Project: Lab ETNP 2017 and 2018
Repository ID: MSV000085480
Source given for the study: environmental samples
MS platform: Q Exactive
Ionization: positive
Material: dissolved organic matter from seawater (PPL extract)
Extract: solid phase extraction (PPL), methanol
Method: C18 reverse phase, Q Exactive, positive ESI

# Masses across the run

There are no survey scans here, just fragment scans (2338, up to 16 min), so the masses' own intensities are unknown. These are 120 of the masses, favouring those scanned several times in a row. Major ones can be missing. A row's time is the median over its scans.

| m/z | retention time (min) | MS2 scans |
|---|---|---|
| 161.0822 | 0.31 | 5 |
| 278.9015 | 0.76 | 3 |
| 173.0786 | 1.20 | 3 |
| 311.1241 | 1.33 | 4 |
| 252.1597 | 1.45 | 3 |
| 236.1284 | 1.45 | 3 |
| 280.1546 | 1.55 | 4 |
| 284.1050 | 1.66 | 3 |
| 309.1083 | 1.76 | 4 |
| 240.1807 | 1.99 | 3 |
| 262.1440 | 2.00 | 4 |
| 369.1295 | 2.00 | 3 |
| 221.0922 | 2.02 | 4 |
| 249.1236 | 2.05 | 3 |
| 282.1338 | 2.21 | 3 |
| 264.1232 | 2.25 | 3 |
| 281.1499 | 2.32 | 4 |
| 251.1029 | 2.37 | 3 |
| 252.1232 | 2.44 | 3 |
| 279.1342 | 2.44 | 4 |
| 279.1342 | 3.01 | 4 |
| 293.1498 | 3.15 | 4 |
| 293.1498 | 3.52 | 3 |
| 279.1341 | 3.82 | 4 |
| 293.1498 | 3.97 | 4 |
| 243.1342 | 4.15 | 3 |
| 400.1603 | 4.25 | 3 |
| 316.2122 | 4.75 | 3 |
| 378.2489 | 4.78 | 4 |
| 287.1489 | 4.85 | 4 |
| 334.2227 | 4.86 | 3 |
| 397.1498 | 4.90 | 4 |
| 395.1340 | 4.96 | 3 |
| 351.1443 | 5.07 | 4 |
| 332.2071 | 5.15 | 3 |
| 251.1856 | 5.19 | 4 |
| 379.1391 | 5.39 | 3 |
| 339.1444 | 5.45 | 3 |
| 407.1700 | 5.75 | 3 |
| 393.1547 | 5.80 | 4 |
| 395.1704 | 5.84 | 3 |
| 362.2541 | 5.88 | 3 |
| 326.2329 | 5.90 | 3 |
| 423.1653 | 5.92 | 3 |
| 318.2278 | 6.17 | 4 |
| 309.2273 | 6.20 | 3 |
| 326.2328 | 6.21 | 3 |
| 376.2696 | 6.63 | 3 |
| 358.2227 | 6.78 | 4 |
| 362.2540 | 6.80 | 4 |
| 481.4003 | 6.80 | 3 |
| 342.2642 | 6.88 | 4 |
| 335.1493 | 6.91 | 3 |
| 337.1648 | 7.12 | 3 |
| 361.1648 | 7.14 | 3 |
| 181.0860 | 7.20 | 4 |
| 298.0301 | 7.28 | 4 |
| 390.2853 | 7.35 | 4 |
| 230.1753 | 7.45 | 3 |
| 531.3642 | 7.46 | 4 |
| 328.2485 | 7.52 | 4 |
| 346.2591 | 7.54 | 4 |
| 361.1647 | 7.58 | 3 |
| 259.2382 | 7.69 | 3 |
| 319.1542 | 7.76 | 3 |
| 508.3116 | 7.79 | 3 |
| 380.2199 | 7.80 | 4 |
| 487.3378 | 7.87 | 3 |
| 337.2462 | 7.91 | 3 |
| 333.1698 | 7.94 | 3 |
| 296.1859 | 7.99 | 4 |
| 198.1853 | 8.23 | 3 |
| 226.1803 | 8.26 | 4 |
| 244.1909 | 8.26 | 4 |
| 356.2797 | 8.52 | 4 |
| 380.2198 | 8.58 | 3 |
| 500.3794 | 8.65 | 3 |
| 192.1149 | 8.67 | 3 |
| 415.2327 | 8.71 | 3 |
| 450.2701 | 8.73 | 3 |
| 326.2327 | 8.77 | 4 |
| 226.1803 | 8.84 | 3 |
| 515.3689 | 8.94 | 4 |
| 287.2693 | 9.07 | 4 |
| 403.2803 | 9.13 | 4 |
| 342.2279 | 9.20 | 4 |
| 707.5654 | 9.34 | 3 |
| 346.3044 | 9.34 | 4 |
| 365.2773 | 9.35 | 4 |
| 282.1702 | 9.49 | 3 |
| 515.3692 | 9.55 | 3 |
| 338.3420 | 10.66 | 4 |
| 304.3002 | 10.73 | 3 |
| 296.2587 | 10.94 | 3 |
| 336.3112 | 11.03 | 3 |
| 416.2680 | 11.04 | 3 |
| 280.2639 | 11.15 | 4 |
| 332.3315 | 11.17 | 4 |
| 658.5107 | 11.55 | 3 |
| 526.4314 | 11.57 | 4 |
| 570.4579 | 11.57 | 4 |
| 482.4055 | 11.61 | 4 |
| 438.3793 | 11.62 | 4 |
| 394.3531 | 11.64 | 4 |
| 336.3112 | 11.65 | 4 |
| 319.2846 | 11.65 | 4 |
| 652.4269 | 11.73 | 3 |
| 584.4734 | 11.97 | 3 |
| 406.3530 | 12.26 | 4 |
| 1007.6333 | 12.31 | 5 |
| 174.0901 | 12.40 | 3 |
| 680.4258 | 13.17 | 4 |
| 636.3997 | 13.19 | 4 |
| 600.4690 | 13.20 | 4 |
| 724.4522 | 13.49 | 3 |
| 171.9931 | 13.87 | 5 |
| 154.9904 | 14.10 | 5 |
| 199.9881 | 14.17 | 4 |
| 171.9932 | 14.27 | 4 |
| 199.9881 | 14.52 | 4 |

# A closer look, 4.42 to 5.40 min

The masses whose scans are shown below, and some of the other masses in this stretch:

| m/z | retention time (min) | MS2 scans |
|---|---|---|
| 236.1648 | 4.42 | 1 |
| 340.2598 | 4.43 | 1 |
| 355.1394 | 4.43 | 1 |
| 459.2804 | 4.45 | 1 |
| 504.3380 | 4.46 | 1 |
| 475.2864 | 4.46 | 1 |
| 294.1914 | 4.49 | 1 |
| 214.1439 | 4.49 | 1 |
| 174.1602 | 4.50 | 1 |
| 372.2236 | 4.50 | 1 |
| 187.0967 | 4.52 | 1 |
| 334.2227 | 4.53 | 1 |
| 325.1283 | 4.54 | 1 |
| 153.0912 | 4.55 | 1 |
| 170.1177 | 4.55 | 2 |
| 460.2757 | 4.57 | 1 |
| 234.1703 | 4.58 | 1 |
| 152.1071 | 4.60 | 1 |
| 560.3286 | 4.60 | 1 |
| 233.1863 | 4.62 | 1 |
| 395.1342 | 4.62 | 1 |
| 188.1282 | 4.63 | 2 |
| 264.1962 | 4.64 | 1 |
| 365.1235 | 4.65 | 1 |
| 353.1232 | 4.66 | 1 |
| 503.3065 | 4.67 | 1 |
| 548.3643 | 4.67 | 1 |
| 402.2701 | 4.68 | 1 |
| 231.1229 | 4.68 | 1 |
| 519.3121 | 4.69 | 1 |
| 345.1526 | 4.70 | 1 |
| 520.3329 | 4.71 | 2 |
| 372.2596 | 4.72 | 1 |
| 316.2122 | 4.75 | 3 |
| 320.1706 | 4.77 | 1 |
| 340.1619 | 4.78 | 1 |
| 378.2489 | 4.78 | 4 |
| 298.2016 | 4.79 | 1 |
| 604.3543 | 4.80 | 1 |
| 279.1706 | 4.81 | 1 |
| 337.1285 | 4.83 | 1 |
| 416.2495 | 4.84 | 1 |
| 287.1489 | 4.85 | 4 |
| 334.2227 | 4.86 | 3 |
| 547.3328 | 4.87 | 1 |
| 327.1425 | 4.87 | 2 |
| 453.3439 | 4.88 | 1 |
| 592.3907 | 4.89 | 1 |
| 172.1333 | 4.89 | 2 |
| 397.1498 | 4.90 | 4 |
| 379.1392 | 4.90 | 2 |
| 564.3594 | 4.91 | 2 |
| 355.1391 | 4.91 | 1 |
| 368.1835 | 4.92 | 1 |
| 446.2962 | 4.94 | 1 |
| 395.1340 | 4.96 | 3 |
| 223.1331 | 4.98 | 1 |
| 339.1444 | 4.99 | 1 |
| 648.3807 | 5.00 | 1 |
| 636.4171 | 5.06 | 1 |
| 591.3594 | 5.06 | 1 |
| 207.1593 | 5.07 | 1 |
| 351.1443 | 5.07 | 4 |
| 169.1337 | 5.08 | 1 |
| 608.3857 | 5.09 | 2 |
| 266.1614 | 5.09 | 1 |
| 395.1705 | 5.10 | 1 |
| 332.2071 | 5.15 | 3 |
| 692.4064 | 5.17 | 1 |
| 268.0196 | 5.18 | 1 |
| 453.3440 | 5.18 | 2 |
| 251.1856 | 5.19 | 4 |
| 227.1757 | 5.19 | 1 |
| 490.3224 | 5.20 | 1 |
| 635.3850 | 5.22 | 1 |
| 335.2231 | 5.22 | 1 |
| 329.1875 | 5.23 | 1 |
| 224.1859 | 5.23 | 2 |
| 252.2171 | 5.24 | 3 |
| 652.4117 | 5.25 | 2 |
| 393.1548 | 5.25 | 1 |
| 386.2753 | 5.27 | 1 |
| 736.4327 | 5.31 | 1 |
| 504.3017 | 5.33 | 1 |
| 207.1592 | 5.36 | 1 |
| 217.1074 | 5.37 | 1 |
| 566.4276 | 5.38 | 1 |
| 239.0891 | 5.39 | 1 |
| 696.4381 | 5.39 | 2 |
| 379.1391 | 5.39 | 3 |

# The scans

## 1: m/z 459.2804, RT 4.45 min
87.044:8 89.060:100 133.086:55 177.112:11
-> Fragment formulas: 177.112 C8H17O4+, 133.086 C6H13O3+, 89.060 C4H9O2+, 87.044 C4H7O2+. [M+H]+ of C20H42O11: decaethylene glycol, OCCOCCOCCOCCOCCOCCOCCOCCOCCOCCO. (p = 0.92). Class: Organooxygen compounds.
Structure candidates for C20H42O11 [M+H]+, most likely first: decaethylene glycol, OCCOCCOCCOCCOCCOCCOCCOCCOCCOCCO: 92% | something else: 8%

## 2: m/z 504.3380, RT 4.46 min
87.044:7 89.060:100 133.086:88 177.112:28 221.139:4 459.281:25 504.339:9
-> Precursor loses C2H7N to 459.281. Fragments: 177.112 C8H17O4+, 133.086 C6H13O3+, 89.060 C4H9O2+. [M+NH4]+ of C22H46O11; best candidate, uncertain: CCOCCOCCOCCOCCOCCOCCOCCOCCOCCOCCO. (p = 0.64). Class: Organooxygen compounds.
Structure candidates for C22H46O11 [M+NH4]+, most likely first: CCOCCOCCOCCOCCOCCOCCOCCOCCOCCOCCO: 64% | OCCOCCOCCOCCOCCCCOCCOCCOCCOCCOCCO: 3% | something else: 33%

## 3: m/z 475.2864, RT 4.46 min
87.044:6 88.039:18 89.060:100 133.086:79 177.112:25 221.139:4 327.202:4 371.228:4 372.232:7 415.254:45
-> Likely NC(=O)OCCOCCOCCOCCOCCOCCOCCOCCOCCO (C19H39NO11, [M+NH4]+). (p = 0.73).
Structure candidates for C19H39NO11 [M+NH4]+, most likely first: NC(=O)OCCOCCOCCOCCOCCOCCOCCOCCOCCO: 73% | something else: 27%

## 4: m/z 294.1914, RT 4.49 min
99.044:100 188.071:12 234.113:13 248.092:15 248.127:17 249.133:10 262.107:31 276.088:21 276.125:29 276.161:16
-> Precursor loses C2H7N to 249.133. Ion formula probably C13H28NO6+. This ion alone may not settle the call.

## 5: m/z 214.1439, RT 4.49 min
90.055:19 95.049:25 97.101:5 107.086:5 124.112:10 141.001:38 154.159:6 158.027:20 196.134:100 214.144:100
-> Precursor loses H2O to 196.134. A weak lead: FA 8:1 amide of alanine, C11H19NO3, [M+H]+. (p = 0.83)

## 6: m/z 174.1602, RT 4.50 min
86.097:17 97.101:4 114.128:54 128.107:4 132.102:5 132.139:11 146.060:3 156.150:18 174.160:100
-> Fragments: 156.150 C8H18N3+, 114.128 C7H16N+, 86.097 C5H12N+. C8H20N3O+; most likely C8H19N3O as [M+H]+. No structure assigned. (p = 0.97).
Structure candidates for C8H19N3O [M+H]+, most likely first: 2-(6-hydroxyheptyl)guanidine, CC(O)CCCCCN=C(N)N: 9% | 2-(3-hydroxyheptyl)guanidine, CCCCC(O)CCN=C(N)N: 8% | something else: 83%

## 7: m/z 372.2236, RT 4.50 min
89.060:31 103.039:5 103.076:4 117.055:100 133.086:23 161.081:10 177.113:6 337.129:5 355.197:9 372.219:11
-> Assigned product ions: 133.086 C6H13O3+, 117.055 C5H9O3+, 89.060 C4H9O2+. Likely COC(=O)COCCOCCOCCOCCOCCOCCO (C15H30O9, [M+NH4]+). (p = 0.73). Class: Carboxylic acids and derivatives.
Structure candidates for C15H30O9 [M+NH4]+, most likely first: COC(=O)COCCOCCOCCOCCOCCOCCO: 73% | O=C(O)CCOCCOCCOCCOCCOCCOCCO: 5% | something else: 22%

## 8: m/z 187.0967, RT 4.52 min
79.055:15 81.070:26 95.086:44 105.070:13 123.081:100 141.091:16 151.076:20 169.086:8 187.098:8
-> Fragments: 151.076 C9H11O2+, 141.091 C8H13O2+, 123.081 C8H11O+, 95.086 C7H11+, 81.070 C6H9+, 79.055 C6H7+. C9H15O4+; most likely C9H14O4 as [M+H]+. No structure assigned. (p = 0.89)

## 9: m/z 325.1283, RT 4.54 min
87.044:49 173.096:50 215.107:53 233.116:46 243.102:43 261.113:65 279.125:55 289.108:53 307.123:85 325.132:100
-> Precursor loses 2 H2O to 289.108, CH2O2 + H2O to 261.113. Small ions: 87.044 C4H7O2+. No confident formula. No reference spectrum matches.

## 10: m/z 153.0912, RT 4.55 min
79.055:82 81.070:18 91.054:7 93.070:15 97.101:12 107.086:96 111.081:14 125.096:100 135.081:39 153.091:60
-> Assigned ions: 125.096 C8H13O+, 107.086 C8H11+. Ion formula C9H13O2+; adduct and structure open. May be an in-source fragment. (p = 1.00)

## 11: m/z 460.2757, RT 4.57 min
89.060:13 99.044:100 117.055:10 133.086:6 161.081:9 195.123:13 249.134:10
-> Peaks explained: 99.044 C5H7O2+, 89.060 C4H9O2+. C19H42NO11+; most likely C19H38O11 as [M+NH4]+. No structure assigned. (p = 0.98).
Structure candidates for C19H38O11 [M+NH4]+, most likely first: O=C(O)CCOCCOCCOCCOCCOCCOCCOCCOCCO: 20% | O=C(CCOCCOCCOCCOCCO)OCCOCCOCCOCCO (in silico): 15% | something else: 65%

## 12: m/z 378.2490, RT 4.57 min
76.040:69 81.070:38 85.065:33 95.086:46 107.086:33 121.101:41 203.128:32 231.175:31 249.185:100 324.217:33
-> Precursor loses 3 H2O to 324.217. Assigned ions: 249.185 C16H25O2+, 121.101 C9H13+, 107.086 C8H11+, 95.086 C7H11+, 81.070 C6H9+, 76.040 C2H6NO2+. C18H36NO7+; most likely C18H35NO7 as [M+H]+. No structure assigned. (p = 0.85)

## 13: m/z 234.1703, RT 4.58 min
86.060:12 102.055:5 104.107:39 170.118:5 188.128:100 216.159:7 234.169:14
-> Assigned product ions: 216.159 C11H22NO3+, 188.128 C9H18NO3+, 104.107 C5H14NO+, 86.060 C4H8NO+. Ion formula C11H24NO4+; adduct and structure open. (p = 1.00) Class: Organooxygen compounds.

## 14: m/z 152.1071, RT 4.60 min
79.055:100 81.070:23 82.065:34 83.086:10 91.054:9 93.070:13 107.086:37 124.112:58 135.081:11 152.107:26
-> Assigned product ions: 124.112 C8H14N+, 107.086 C8H11+, 82.065 C5H8N+, 79.055 C6H7+. Ion formula C9H14NO+; adduct and structure open. (p = 0.99)

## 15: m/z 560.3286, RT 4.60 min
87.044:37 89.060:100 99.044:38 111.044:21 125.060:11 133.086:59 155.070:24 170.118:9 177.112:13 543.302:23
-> Assigned product ions: 133.086 C6H13O3+, 99.044 C5H7O2+, 89.060 C4H9O2+. C24H50NO13+; most likely C24H46O13 as [M+NH4]+. No structure assigned. (p = 0.97)

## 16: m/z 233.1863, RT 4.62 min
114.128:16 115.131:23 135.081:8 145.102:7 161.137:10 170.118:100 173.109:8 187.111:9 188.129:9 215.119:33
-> Assigned ions: 188.129 C9H18NO3+, 170.118 C9H16NO2+, 114.128 C7H16N+. C11H25N2O3+; most likely C11H21NO3 as [M+NH4]+. No structure assigned. (p = 0.81).
Structure candidates for C11H21NO3 [M+NH4]+, most likely first: ethyl 9-amino-9-oxononanoate, CCOC(=O)CCCCCCCC(N)=O: 11% | something else: 89%

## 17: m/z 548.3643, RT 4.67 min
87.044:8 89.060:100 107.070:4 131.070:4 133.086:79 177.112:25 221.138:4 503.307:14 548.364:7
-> Peaks explained: 133.086 C6H13O3+, 89.060 C4H9O2+. C24H54NO12+; most likely C24H50O12 as [M+NH4]+. No structure assigned. (p = 0.95).
Structure candidates for C24H50O12 [M+NH4]+, most likely first: CCOCCOCCOCCOCCOCCOCCOCCOCCOCCOCCOCCO (in silico): 13% | something else: 87%

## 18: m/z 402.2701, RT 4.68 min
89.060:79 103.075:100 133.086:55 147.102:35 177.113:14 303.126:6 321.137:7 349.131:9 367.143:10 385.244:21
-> Precursor loses NH3 to 385.244. Peaks explained: 385.244 C17H37O9+, 177.113 C8H17O4+, 147.102 C7H15O3+, 133.086 C6H13O3+, 103.075 C5H11O2+, 89.060 C4H9O2+. [M+NH4]+ of C17H36O9; a weak lead is COCCOCCOCCOCCOCCOCCOCCOCCO or something close to it. (p = 0.52).
Structure candidates for C17H36O9 [M+NH4]+, most likely first: COCCOCCOCCOCCOCCOCCOCCOCCO: 35% | something else: 65%

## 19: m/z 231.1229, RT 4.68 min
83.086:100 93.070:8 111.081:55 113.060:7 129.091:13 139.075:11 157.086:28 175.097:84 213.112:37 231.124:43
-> Fragments: 213.112 C11H17O4+, 175.097 C8H15O4+, 157.086 C8H13O3+, 129.091 C7H13O2+, 111.081 C7H11O+, 83.086 C6H11+. Ion formula C11H19O5+; adduct and structure open. (p = 0.99).
Structure candidates for C11H18O5 [M+H]+, most likely first: 8-(oxiran-2-ylmethoxy)-8-oxooctanoic acid, O=C(O)CCCCCCC(=O)OCC1CO1: 24% | O=C1CCCCCCC(=O)OC(CO)CO1 (in silico): 3% | something else: 73%

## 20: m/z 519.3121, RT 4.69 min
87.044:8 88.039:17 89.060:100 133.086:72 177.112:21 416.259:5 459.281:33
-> Assigned product ions: 459.281 C20H43O11+, 133.086 C6H13O3+, 89.060 C4H9O2+. C21H47N2O12+; most likely C21H43NO12 as [M+NH4]+. No structure assigned. (p = 0.80).
Structure candidates for C21H43NO12 [M+NH4]+, most likely first: NC(=O)OCCOCCOCCOCCOCCOCCOCCOCCOCCOCCO (in silico): 22% | something else: 78%

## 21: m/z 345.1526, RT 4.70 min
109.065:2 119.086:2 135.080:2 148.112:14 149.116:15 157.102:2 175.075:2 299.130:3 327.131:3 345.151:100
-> Small ions: 157.102 C12H13+, 148.112 C10H14N+, 135.080 C9H11O+, 119.086 C9H11+, 109.065 C7H9O+. No confident formula. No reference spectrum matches.

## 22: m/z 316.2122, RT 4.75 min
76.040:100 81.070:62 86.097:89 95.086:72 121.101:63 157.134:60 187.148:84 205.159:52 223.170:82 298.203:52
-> Assigned ions: 187.148 C14H19+, 86.097 C5H12N+, 76.040 C2H6NO2+. C16H30NO5+; most likely C16H29NO5 as [M+H]+. No structure assigned. (p = 0.93) Class: Carboxylic acids and derivatives.

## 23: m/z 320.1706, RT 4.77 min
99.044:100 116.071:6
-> Assigned product ions: 116.071 C5H10NO2+, 99.044 C5H7O2+. Ion formula C14H26NO7+; adduct and structure open. (p = 0.93) Class: Carboxylic acids and derivatives.

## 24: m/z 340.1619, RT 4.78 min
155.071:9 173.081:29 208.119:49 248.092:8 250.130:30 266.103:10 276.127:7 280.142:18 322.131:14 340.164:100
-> Precursor loses C2H4O2 to 280.142, C5H8O4 to 208.119. Small ions: 173.081 C8H13O4+, 155.071 C8H11O3+. No confident formula. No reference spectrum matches.

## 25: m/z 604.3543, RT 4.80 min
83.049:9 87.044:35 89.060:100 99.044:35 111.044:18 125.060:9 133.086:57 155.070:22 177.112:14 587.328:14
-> Peaks explained: 133.086 C6H13O3+, 89.060 C4H9O2+, 87.044 C4H7O2+. C26H54NO14+; most likely C26H50O14 as [M+NH4]+. No structure assigned. (p = 0.97)

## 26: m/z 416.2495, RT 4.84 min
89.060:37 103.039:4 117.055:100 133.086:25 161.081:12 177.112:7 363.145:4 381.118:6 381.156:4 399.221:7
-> Peaks explained: 161.081 C7H13O4+, 133.086 C6H13O3+, 117.055 C5H9O3+, 89.060 C4H9O2+. [M+NH4]+ of C17H34O10; a weak lead is COC(=O)COCCOCCOCCOCCOCCOCCOCCO or something close to it. (p = 0.52).
Structure candidates for C17H34O10 [M+NH4]+, most likely first: COC(=O)COCCOCCOCCOCCOCCOCCOCCO: 38% | something else: 62%

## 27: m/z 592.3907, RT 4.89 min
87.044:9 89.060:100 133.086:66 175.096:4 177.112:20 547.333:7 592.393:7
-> Peaks explained: 177.112 C8H17O4+, 133.086 C6H13O3+, 89.060 C4H9O2+. C26H58NO13+; most likely C26H54O13 as [M+NH4]+. No structure assigned. (p = 0.77). Class: Organooxygen compounds.
Structure candidates for C26H54O13 [M+NH4]+, most likely first: CCOCCOCCOCCOCCOCCOCCOCCOCCOCCOCCOCCOCCO: 43% | OCCOCCOCCOCCOCCOCCCCOCCOCCOCCOCCOCCOCCO: 5% | something else: 52%

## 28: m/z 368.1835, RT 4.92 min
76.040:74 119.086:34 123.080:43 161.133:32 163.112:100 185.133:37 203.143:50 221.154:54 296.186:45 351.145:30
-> Ion formula probably C20H27NNaO4+. This ion alone may not settle the call. (p = 0.54)

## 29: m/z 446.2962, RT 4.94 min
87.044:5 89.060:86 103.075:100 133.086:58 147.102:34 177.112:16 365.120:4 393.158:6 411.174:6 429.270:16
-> Fragment formulas: 133.086 C6H13O3+, 103.075 C5H11O2+, 89.060 C4H9O2+. C19H44NO10+; most likely C19H40O10 as [M+NH4]+. No structure assigned. (p = 0.99). Class: Organooxygen compounds.
Structure candidates for C19H40O10 [M+NH4]+, most likely first: nonaethylene glycol monomethyl ether, COCCOCCOCCOCCOCCOCCOCCOCCOCCO: 25% | something else: 75%

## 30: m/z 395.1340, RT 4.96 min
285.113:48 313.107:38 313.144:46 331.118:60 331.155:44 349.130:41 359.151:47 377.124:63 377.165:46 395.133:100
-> Assigned product ions: 377.124 C19H21O8+, 331.118 C18H19O6+, 285.113 C17H17O4+. Ion formula probably C19H23O9+. (p = 0.67)

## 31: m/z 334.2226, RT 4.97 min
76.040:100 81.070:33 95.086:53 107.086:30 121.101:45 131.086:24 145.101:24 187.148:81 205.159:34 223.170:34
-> Assigned ions: 223.170 C14H23O2+, 205.159 C14H21O+, 187.148 C14H19+, 121.101 C9H13+, 95.086 C7H11+, 76.040 C2H6NO2+. C16H32NO6+; most likely C16H31NO6 as [M+H]+. No structure assigned. (p = 0.97).
Structure candidates for C16H31NO6 [M+H]+, most likely first: O=C(O)CNC(=O)CCCCCCCC(O)C(O)CCCCO (in silico): 13% | something else: 87%

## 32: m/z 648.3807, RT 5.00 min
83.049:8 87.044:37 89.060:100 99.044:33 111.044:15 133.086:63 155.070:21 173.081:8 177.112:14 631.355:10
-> Fragment formulas: 133.086 C6H13O3+, 99.044 C5H7O2+, 89.060 C4H9O2+, 87.044 C4H7O2+. C28H58NO15+; most likely C28H54O15 as [M+NH4]+. No structure assigned. (p = 0.97).
Structure candidates for C28H54O15 [M+NH4]+, most likely first: OCCOCCOCCOCCOCCOCCOC1COC2C(OCCOCCOCCOCCOCCO)COC12 (in silico): 14% | something else: 86%

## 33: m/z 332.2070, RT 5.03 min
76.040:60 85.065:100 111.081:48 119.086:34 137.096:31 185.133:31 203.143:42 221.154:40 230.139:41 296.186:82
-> Assigned product ions: 296.186 C16H26NO4+, 111.081 C7H11O+, 85.065 C5H9O+, 76.040 C2H6NO2+. Ion formula C16H30NO6+; adduct and structure open. (p = 0.94)

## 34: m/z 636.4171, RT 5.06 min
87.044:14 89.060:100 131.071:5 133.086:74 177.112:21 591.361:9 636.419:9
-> Assigned ions: 177.112 C8H17O4+, 133.086 C6H13O3+, 131.071 C6H11O3+, 89.060 C4H9O2+, 87.044 C4H7O2+. C28H62NO14+; most likely C28H58O14 as [M+NH4]+. No structure assigned. (p = 0.94). Class: Organooxygen compounds.
Structure candidates for C28H58O14 [M+NH4]+, most likely first: CCOCCOCCOCCOCCOCCOCCOCCOCCOCCOCCOCCOCCOCCO: 19% | OCCOCCOCCOCCOCCOCCOCCCCOCCOCCOCCOCCOCCOCCO (in silico): 13% | something else: 68%

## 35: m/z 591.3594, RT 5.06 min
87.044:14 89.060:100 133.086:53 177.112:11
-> Fragment formulas: 177.112 C8H17O4+, 133.086 C6H13O3+, 89.060 C4H9O2+, 87.044 C4H7O2+. Level 2: HO-PEG13-OH | C26H54O14 | [M+H]+ | OCCOCCOCCOCCOCCOCCOCCOCCOCCOCCOCCOCCOCCO

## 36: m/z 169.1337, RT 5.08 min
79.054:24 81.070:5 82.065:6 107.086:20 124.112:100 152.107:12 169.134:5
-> Peaks explained: 152.107 C9H14NO+, 124.112 C8H14N+, 107.086 C8H11+, 79.054 C6H7+. Ion formula C9H17N2O+; adduct and structure open. (p = 1.00)

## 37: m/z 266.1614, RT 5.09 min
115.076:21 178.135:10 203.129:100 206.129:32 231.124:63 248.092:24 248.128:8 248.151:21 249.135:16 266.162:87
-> Peaks explained: 249.135 C12H17N4O2+, 248.151 C12H18N5O+, 231.124 C12H15N4O+, 206.129 C11H16N3O+, 203.129 C11H15N4+, 115.076 C6H11O2+. C12H20N5O2+; most likely C12H19N5O2 as [M+H]+. No structure assigned. (p = 0.74)

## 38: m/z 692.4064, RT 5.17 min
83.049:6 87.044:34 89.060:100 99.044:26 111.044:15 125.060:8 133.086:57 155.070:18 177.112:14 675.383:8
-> Assigned product ions: 155.070 C8H11O3+, 133.086 C6H13O3+, 111.044 C6H7O2+, 99.044 C5H7O2+, 89.060 C4H9O2+, 87.044 C4H7O2+. C30H62NO16+; most likely C30H58O16 as [M+NH4]+. No structure assigned. (p = 0.98)

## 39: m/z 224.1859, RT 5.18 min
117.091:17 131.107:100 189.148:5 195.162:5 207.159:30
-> Assigned product ions: 207.159 C10H23O4+, 131.107 C7H15O2+. C10H26NO4+; most likely C10H22O4 as [M+NH4]+. No structure assigned. (p = 0.98).
Structure candidates for C10H22O4 [M+NH4]+, most likely first: COCC(C)OCC(C)OCC(C)O: 8% | 3-[3-(3-methoxypropoxy)propoxy]propan-1-ol, COCCCOCCCOCCCO: 7% | 1-[1-(2-methoxypropoxy)propan-2-yloxy]propan-2-ol, COC(C)COCC(C)OCC(C)O: 7% | 1-[2-(2-methoxypropoxy)propoxy]propan-2-ol, COC(C)COC(C)COCC(C)O: 3% | something else: 75%

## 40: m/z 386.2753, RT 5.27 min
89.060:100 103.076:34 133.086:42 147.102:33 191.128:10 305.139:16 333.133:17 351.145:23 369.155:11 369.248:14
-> Fragments: 147.102 C7H15O3+, 133.086 C6H13O3+, 103.076 C5H11O2+, 89.060 C4H9O2+. C17H40NO8+; most likely C17H36O8 as [M+NH4]+. No structure assigned. (p = 0.98)

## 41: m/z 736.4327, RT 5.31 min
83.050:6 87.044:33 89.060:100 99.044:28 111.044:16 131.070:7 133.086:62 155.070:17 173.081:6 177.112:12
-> C32H66NO17+; most likely C32H62O17 as [M+NH4]+. No structure assigned. (p = 0.87).
Structure candidates for C32H62O17 [M+NH4]+, most likely first: OCCOCCOCCOCCOCCOCCOCCOC1COC2C(OCCOCCOCCOCCOCCOCCO)COC12 (in silico): 12% | something else: 88%

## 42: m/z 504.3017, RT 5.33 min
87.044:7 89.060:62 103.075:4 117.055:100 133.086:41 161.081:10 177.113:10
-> Assigned product ions: 133.086 C6H13O3+, 117.055 C5H9O3+, 89.060 C4H9O2+. Likely COC(=O)COCCOCCOCCOCCOCCOCCOCCOCCOCCO (C21H42O12, [M+NH4]+). (p = 0.78). Class: Carboxylic acids and derivatives.
Structure candidates for C21H42O12 [M+NH4]+, most likely first: COC(=O)COCCOCCOCCOCCOCCOCCOCCOCCOCCO: 78% | something else: 22%

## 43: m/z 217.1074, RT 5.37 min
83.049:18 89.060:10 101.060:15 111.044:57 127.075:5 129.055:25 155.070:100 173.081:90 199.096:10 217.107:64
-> Assigned ions: 173.081 C8H13O4+, 155.070 C8H11O3+, 129.055 C6H9O3+, 111.044 C6H7O2+. [M+H]+ of C10H16O5; best candidate, uncertain: Lactone G (AA-DEG), O=C1CCCCC(=O)OCCOCCO1. (p = 0.63).
Structure candidates for C10H16O5 [M+H]+, most likely first: Lactone G (AA-DEG), O=C1CCCCC(=O)OCCOCCO1: 63% | something else: 37%

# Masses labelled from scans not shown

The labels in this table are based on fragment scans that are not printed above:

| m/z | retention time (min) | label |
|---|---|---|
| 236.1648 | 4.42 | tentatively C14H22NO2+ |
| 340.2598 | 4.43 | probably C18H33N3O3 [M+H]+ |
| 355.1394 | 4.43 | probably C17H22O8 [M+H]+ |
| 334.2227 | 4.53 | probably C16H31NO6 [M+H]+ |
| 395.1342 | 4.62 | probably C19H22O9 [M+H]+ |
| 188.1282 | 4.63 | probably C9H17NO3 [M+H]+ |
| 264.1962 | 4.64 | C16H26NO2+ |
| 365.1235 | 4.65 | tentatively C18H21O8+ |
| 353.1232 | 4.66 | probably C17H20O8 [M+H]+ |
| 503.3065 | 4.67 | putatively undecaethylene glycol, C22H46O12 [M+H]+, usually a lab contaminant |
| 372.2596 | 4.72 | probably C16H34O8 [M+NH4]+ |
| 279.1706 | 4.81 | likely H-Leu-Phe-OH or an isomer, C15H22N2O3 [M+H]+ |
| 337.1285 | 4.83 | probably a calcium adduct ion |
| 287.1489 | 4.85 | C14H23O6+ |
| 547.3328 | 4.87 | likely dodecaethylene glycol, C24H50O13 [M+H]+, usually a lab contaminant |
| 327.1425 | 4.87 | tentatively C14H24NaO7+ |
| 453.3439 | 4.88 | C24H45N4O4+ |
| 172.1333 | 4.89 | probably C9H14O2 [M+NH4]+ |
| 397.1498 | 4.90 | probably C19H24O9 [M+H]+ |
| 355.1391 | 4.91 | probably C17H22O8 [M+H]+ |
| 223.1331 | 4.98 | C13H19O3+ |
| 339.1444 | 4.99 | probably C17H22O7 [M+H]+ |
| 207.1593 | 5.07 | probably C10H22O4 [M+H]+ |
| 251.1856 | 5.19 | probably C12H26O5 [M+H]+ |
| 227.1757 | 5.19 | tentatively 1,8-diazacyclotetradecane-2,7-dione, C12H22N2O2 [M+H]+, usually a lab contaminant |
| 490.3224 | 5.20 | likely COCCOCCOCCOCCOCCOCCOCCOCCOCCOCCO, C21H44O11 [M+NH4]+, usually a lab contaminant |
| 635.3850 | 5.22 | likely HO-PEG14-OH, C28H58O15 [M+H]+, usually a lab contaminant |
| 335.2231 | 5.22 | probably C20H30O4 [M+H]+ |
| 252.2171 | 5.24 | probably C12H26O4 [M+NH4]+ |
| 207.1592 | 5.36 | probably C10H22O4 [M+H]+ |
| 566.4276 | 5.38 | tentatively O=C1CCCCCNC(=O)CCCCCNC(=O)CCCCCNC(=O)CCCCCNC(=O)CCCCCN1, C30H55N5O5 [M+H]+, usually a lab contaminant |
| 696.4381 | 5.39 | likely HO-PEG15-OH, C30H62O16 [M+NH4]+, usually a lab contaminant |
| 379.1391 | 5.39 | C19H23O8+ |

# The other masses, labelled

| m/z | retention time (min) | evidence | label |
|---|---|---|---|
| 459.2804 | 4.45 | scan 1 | decaethylene glycol, C20H42O11 [M+H]+, usually a lab contaminant |
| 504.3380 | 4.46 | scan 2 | tentatively CCOCCOCCOCCOCCOCCOCCOCCOCCOCCOCCO, C22H46O11 [M+NH4]+, usually a lab contaminant |
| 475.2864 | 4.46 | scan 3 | likely NC(=O)OCCOCCOCCOCCOCCOCCOCCOCCOCCO, C19H39NO11 [M+NH4]+, usually a lab contaminant |
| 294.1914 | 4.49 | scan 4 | tentatively C13H28NO6+ |
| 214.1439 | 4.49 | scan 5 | tentatively FA 8:1 amide of alanine, C11H19NO3 [M+H]+ |
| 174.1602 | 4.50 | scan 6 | probably C8H19N3O [M+H]+ |
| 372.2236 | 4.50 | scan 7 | likely COC(=O)COCCOCCOCCOCCOCCOCCO, C15H30O9 [M+NH4]+, usually a lab contaminant |
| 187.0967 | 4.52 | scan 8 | probably C9H14O4 [M+H]+ |
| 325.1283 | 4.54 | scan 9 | unassigned |
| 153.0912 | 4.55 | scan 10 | C9H13O2+ |
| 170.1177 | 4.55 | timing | probably [M+H-H2O]+ of the molecule that gives 188.1282 (C9H17NO3) |
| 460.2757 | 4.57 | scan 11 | probably C19H38O11 [M+NH4]+, in a PEG-type series, so probably a contaminant |
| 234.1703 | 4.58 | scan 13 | C11H24NO4+ |
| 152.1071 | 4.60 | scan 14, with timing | probably [M+H-2H2O]+ of the molecule that gives 188.1282 (C9H17NO3) |
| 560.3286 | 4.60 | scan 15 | probably C24H46O13 [M+NH4]+, in a PEG-type series, so probably a contaminant |
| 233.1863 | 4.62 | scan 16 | probably C11H21NO3 [M+NH4]+ |
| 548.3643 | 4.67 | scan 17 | probably C24H50O12 [M+NH4]+, in a PEG-type series, so probably a contaminant |
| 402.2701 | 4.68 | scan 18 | tentatively COCCOCCOCCOCCOCCOCCOCCOCCO or an isomer, C17H36O9 [M+NH4]+, usually a lab contaminant |
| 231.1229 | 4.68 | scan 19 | C11H19O5+ |
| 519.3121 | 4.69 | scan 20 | probably C21H43NO12 [M+NH4]+ |
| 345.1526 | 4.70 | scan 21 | unassigned |
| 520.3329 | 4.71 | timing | probably [M+NH4]+ of the molecule that gives 503.3065 (putatively undecaethylene glycol), usually a lab contaminant |
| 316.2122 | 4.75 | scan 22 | probably C16H29NO5 [M+H]+ |
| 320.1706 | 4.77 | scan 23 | C14H26NO7+ |
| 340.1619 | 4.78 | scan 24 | unassigned |
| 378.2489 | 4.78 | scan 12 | probably C18H35NO7 [M+H]+ |
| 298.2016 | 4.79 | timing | probably [M+H-H2O]+ of the molecule that gives 316.2122 (C16H29NO5) |
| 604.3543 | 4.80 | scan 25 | probably C26H50O14 [M+NH4]+, in a PEG-type series, so probably a contaminant |
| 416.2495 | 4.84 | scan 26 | tentatively COC(=O)COCCOCCOCCOCCOCCOCCOCCO or an isomer, C17H34O10 [M+NH4]+, usually a lab contaminant |
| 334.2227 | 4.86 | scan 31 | probably C16H31NO6 [M+H]+ |
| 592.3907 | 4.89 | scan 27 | probably C26H54O13 [M+NH4]+, in a PEG-type series, so probably a contaminant |
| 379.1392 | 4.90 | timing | probably [M+H-H2O]+ of the molecule that gives 397.1498 (C19H24O9) |
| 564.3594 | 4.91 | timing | probably [M+NH4]+ of the molecule that gives 547.3328 (likely dodecaethylene glycol), usually a lab contaminant |
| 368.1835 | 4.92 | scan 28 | tentatively C20H27NNaO4+ |
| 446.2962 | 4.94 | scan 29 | probably C19H40O10 [M+NH4]+, in a PEG-type series, so probably a contaminant |
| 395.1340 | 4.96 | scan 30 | tentatively C19H23O9+ |
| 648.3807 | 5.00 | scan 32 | probably C28H54O15 [M+NH4]+, in a PEG-type series, so probably a contaminant |
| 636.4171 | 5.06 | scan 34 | probably C28H58O14 [M+NH4]+, in a PEG-type series, so probably a contaminant |
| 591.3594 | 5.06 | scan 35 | putatively HO-PEG13-OH, C26H54O14 [M+H]+, usually a lab contaminant |
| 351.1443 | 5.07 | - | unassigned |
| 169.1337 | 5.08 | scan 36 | C9H17N2O+ |
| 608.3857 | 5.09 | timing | probably [M+NH4]+ of the molecule that gives 591.3594 (putatively HO-PEG13-OH), usually a lab contaminant |
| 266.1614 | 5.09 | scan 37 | probably C12H19N5O2 [M+H]+ |
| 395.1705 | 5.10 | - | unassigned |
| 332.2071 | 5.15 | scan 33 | C16H30NO6+ |
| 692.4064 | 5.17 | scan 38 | probably C30H58O16 [M+NH4]+, in a PEG-type series, so probably a contaminant |
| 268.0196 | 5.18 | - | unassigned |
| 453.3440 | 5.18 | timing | probably [2M+H]+ of the molecule that gives 227.1757 (tentatively 1,8-diazacyclotetradecane-2,7-dione), usually a lab contaminant |
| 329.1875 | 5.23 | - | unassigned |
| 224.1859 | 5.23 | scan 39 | probably C10H22O4 [M+NH4]+ |
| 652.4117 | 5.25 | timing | probably [M+NH4]+ of the molecule that gives 635.3850 (likely HO-PEG14-OH), usually a lab contaminant |
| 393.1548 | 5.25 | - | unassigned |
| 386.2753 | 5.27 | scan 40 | probably C17H36O8 [M+NH4]+ |
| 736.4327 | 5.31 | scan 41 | probably C32H62O17 [M+NH4]+, in a PEG-type series, so probably a contaminant |
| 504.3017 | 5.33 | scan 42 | likely COC(=O)COCCOCCOCCOCCOCCOCCOCCOCCOCCO, C21H42O12 [M+NH4]+, usually a lab contaminant |
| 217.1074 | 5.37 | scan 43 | tentatively Lactone G (AA-DEG), C10H16O5 [M+H]+, usually a lab contaminant |
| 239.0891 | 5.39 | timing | probably [M+Na]+ of the molecule that gives 217.1074 (tentatively Lactone G (AA-DEG)), usually a lab contaminant |

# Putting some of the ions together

- At 4.63 min, 3 masses probably come from one molecule, C9H17NO3: 188.1282 [M+H]+, 170.1177 [M+H-H2O]+ and 152.1071 [M+H-2H2O]+.
- At 4.67 min, 2 masses probably come from one molecule, putatively undecaethylene glycol (C22H46O12), usually a lab contaminant: 503.3065 [M+H]+ and 520.3329 [M+NH4]+.
- At 4.75 min, 2 masses probably come from one molecule, C16H29NO5: 316.2122 [M+H]+ and 298.2016 [M+H-H2O]+.
- At 4.87 min, 2 masses probably come from one molecule, likely dodecaethylene glycol (C24H50O13), usually a lab contaminant: 547.3328 [M+H]+ and 564.3594 [M+NH4]+.
- At 4.90 min, 2 masses probably come from one molecule, C19H24O9: 397.1498 [M+H]+ and 379.1392 [M+H-H2O]+.
- At 5.06 min, 2 masses probably come from one molecule, putatively HO-PEG13-OH (C26H54O14), usually a lab contaminant: 591.3594 [M+H]+ and 608.3857 [M+NH4]+.
- At 5.19 min, 2 masses probably come from one molecule, tentatively 1,8-diazacyclotetradecane-2,7-dione (C12H22N2O2), usually a lab contaminant: 227.1757 [M+H]+ and 453.3440 [2M+H]+.
- At 5.22 min, 2 masses probably come from one molecule, likely HO-PEG14-OH (C28H58O15), usually a lab contaminant: 635.3850 [M+H]+ and 652.4117 [M+NH4]+.
- At 5.37 min, 2 masses probably come from one molecule, tentatively Lactone G (AA-DEG) (C10H16O5), usually a lab contaminant: 217.1074 [M+H]+ and 239.0891 [M+Na]+.